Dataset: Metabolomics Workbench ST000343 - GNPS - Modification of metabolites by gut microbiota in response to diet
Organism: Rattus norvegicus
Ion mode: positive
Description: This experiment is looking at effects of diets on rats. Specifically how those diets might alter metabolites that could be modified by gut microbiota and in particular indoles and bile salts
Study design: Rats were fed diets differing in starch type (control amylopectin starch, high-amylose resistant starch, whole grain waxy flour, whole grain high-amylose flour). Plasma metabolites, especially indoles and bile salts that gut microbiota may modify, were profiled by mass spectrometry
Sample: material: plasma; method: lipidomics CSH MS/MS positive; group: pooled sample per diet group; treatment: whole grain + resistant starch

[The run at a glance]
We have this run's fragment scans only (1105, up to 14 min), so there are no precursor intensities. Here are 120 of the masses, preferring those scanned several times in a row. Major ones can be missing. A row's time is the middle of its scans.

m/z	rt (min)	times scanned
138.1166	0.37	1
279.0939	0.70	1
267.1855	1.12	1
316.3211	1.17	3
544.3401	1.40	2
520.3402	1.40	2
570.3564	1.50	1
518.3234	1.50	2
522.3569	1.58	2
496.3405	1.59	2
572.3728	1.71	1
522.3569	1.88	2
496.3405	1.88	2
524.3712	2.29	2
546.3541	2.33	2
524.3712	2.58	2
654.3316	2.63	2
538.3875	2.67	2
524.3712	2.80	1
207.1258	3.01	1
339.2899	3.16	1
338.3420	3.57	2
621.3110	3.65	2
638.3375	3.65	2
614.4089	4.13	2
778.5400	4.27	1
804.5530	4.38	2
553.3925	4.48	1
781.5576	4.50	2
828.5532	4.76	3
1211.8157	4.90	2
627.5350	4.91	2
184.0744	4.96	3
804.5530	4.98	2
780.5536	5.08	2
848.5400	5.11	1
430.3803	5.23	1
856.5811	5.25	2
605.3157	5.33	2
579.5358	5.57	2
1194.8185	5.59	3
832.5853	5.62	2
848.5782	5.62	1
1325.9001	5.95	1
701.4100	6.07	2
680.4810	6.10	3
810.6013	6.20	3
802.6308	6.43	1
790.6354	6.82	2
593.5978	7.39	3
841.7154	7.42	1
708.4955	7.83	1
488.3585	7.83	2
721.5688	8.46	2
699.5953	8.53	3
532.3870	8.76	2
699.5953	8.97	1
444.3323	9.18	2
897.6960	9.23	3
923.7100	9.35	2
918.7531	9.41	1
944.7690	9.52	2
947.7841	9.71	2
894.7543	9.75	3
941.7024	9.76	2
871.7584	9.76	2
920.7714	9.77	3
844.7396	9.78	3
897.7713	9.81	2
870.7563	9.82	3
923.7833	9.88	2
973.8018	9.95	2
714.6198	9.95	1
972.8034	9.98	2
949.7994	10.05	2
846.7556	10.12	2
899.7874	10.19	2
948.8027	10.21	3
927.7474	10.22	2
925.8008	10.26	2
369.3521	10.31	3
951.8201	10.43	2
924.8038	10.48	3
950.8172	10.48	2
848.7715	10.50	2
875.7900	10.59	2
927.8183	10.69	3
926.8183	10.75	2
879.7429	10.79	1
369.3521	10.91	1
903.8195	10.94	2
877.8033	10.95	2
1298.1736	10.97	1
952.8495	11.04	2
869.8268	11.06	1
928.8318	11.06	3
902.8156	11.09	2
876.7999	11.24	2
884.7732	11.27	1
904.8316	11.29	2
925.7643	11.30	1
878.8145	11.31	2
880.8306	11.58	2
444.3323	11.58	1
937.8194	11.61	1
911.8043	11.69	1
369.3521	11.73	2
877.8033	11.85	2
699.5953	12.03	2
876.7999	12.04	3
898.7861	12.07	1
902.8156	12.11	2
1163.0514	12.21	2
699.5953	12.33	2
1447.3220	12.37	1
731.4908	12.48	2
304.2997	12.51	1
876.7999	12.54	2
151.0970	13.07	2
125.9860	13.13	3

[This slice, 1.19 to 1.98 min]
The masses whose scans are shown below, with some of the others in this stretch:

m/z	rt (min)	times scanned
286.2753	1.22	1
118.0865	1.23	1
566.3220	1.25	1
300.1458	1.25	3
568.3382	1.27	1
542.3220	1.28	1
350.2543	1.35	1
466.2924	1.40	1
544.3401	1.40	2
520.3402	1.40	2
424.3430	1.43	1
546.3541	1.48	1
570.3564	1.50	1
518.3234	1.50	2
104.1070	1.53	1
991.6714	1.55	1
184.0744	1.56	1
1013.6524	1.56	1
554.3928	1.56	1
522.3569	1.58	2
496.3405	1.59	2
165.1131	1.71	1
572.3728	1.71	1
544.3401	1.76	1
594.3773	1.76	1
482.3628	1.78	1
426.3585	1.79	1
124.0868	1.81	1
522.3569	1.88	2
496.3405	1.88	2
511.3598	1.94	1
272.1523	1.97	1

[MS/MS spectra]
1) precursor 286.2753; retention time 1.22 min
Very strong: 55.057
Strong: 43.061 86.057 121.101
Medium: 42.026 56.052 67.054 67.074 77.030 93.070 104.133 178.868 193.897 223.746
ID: The ion is C17H36NO2+. A better scan would help confirm this. Much of the strong signal is not assigned to this ion.

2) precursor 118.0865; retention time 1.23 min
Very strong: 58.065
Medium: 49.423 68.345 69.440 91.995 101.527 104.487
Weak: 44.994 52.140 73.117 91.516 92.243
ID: Mass differences fit C2H4O2 to 58.065. The ion is C5H12NO2+. (p = 0.99)

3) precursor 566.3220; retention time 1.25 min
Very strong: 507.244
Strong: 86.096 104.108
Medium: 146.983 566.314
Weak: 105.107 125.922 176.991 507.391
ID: The ion is C28H50NNaO7P+. A better scan would help confirm this.

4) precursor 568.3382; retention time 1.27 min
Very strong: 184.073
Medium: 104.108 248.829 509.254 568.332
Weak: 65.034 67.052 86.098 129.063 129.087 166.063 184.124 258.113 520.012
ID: LPC 22:6, C30H50NO7P, [M+H]+; lysophosphatidylcholine by its class-specific fragments.

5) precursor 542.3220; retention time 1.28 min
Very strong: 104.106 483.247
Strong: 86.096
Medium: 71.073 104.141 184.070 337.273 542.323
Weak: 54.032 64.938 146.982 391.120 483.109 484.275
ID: Mass differences fit C3H9N to 483.247. Peaks explained: 483.247 C23H41NaO7P+, 337.273 C21H37O3+, 146.982 C2H5NaO4P+, 104.106 C5H14NO+, 86.096 C5H12N+, 54.032 CH5NNa+. C26H50NNaO7P+; most likely C26H50NO7P as [M+Na]+. No structure assigned. (p = 0.94) Likely class: Glycerophospholipids.

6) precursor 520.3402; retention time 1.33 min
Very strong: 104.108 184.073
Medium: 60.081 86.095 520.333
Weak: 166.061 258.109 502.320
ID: Fragments: 184.073 C5H15NO4P+, 60.081 C3H10N+. LPC 18:2, C26H50NO7P, [M+H]+; lysophosphatidylcholine by its class-specific fragments.

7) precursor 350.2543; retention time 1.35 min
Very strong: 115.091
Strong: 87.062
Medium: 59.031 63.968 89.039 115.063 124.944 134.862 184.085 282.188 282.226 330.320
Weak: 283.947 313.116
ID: Formula: undetermined. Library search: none.

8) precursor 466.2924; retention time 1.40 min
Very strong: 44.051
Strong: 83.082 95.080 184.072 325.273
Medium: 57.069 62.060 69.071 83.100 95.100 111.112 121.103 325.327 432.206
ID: Assigned product ions: 325.273 C20H37O3+, 184.072 C5H15NO4P+, 69.071 C5H9+, 62.060 C2H8NO+. Ion formula probably C22H45NO7P+. Much of the strong signal is not assigned to this ion.

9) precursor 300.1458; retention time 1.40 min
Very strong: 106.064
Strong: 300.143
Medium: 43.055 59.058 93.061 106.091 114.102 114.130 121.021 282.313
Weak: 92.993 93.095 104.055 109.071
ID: Formula: undetermined. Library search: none.

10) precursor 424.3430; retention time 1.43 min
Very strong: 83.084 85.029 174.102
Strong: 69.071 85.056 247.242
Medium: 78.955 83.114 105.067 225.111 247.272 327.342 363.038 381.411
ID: Assigned product ions: 225.111 C12H17O4+, 85.029 C4H5O2+. Ion formula probably C25H46NO4+.

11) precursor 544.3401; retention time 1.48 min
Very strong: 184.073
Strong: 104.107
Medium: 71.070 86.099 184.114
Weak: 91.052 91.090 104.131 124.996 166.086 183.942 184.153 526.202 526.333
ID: Assigned product ions: 184.073 C5H15NO4P+, 104.107 C5H14NO+. Lipid: LPC 20:4 (C28H50NO7P, [M+H]+).

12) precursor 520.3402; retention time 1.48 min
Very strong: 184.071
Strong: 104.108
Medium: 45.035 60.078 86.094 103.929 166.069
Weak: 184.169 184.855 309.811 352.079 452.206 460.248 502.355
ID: The ion is C26H51NO7P+.

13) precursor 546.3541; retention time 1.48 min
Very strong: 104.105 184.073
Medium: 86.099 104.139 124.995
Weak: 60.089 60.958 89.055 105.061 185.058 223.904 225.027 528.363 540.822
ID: Ion formula probably C26H54NNaO7P+. A better scan would help confirm this.

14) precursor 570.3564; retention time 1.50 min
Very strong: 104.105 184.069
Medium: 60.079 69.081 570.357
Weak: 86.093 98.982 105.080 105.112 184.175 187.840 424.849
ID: The ion is C30H53NO7P+. A better scan would help confirm this. Much of the strong signal is not assigned to this ion.

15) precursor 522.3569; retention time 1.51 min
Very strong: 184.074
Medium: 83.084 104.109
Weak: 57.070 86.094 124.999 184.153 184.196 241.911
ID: The ion is C26H53NO7P+. A better scan would help confirm this. (p = 0.93)

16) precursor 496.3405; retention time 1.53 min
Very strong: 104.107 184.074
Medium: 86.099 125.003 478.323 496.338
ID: [M+H]+ of LPC 16:0, C24H50NO7P (rule-based lipid annotation).

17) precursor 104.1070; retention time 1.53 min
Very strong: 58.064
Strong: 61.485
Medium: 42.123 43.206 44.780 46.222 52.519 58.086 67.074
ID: Mass differences fit C2H6O to 58.064. The ion is C5H14NO+. Possibly formed in the source. Much of the strong signal is not assigned to this ion.

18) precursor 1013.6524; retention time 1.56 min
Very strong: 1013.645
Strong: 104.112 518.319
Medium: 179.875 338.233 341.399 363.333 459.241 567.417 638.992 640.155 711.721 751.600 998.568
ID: Elutes with scan 16, and together they fit one molecule, C24H50NO7P, as [M+H]+ there and [2M+Na]+ here. The ion is then C48H100N2NaO14P2+.

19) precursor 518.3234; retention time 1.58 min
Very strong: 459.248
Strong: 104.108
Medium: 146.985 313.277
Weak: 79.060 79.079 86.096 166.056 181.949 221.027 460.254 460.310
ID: Mass differences fit C3H9N to 459.248. Likely the lipid LPC 16:0 (C24H50NO7P, [M+Na]+). A better scan would help confirm this. (p = 0.80)

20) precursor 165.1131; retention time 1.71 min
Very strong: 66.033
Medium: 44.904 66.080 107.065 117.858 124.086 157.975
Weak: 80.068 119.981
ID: Formula candidates: C8H13N4+, score 0.09. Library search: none.

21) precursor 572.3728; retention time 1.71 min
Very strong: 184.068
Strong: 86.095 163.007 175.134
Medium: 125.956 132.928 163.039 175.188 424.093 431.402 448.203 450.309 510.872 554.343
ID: Ion formula probably C30H55NO7P+. A better scan would help confirm this. Much of the strong signal is not assigned to this ion.

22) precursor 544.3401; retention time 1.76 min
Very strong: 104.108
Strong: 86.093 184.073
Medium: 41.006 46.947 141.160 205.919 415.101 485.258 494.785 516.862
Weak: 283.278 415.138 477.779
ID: The ion is C26H52NNaO7P+. This ion alone may not settle the call. Much of the strong signal is not assigned to this ion.

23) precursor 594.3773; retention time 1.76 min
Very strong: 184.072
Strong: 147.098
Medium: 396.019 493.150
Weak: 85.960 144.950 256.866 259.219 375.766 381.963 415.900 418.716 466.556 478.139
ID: A weak lead: PC 21:1;O, C29H56NO9P, [M+H]+. (p = 0.58)

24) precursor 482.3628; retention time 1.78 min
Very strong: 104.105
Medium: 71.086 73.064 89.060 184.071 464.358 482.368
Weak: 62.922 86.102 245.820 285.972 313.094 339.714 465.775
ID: Formula: undetermined. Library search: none.

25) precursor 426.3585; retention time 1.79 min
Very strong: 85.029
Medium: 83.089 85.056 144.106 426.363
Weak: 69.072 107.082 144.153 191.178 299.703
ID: The ion is C25H48NO4+. (p = 0.99)

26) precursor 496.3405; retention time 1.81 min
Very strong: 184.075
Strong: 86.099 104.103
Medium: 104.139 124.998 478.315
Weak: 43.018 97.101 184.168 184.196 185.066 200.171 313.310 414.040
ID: Fragment formulas: 313.310 C20H41O2+, 184.168 C11H22NO+, 97.101 C7H13+, 43.018 C2H3O+. The ion is C24H51NO7P+. Much of the strong signal is not assigned to this ion.

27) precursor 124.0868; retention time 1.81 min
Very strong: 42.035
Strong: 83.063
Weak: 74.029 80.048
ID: Ion formula probably C6H10N3+. A better scan would help confirm this.

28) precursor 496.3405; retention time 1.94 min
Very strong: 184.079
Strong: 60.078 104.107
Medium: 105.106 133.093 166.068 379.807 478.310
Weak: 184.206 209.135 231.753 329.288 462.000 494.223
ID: Peaks explained: 184.206 C12H26N+, 104.107 C5H14NO+. The ion is C24H51NO7P+. Much of the strong signal is not assigned to this ion.

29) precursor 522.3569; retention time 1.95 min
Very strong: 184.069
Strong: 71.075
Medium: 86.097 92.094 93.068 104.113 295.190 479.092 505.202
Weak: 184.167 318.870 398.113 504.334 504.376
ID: The ion is C26H53NO7P+. Much of the strong signal is not assigned to this ion.

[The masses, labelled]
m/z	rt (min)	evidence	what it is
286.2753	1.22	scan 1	probably C17H36NO2+ (the spectrum may be mixed)
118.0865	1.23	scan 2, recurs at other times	C5H12NO2+ (perhaps background, or a peak's tail)
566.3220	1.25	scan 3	probably C28H50NNaO7P+
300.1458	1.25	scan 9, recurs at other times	no label (perhaps background, or a peak's tail)
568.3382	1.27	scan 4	LPC 22:6, C30H50NO7P [M+H]+
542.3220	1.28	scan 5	probably C26H50NO7P [M+Na]+
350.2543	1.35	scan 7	no label
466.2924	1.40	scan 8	tentatively C22H45NO7P+ (the spectrum may be mixed)
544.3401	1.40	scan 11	LPC 20:4, C28H50NO7P [M+H]+
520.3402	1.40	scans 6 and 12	LPC 18:2, C26H50NO7P [M+H]+
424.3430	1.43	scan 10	tentatively C25H46NO4+
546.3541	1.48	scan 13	tentatively C26H54NNaO7P+
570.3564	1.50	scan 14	probably C30H53NO7P+ (the spectrum may be mixed)
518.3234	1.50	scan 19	likely LPC 16:0, C24H50NO7P [M+Na]+
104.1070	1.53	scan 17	probably C5H14NO+ (the spectrum may be mixed)
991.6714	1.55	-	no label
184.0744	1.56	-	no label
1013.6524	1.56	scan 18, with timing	probably [2M+Na]+ of the molecule that gives 496.3405 (LPC 16:0)
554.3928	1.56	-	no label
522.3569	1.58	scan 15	probably C26H53NO7P+
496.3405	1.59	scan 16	LPC 16:0, C24H50NO7P [M+H]+
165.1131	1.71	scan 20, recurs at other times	no label (perhaps background, or a peak's tail)
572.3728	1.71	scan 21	tentatively C30H55NO7P+ (the spectrum may be mixed)
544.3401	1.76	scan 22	probably C26H52NNaO7P+ (the spectrum may be mixed)
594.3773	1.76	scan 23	tentatively PC 21:1;O, C29H56NO9P [M+H]+
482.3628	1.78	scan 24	no label
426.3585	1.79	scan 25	C25H48NO4+
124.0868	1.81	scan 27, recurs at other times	tentatively C6H10N3+ (perhaps background, or a peak's tail)
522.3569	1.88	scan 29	probably C26H53NO7P+ (the spectrum may be mixed)
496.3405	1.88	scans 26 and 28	probably C24H51NO7P+ (the spectrum may be mixed)
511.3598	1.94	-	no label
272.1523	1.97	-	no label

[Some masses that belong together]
- At 1.59 min, 2 masses probably come from one molecule, LPC 16:0 (C24H50NO7P): 496.3405 [M+H]+ and 1013.6524 [2M+Na]+.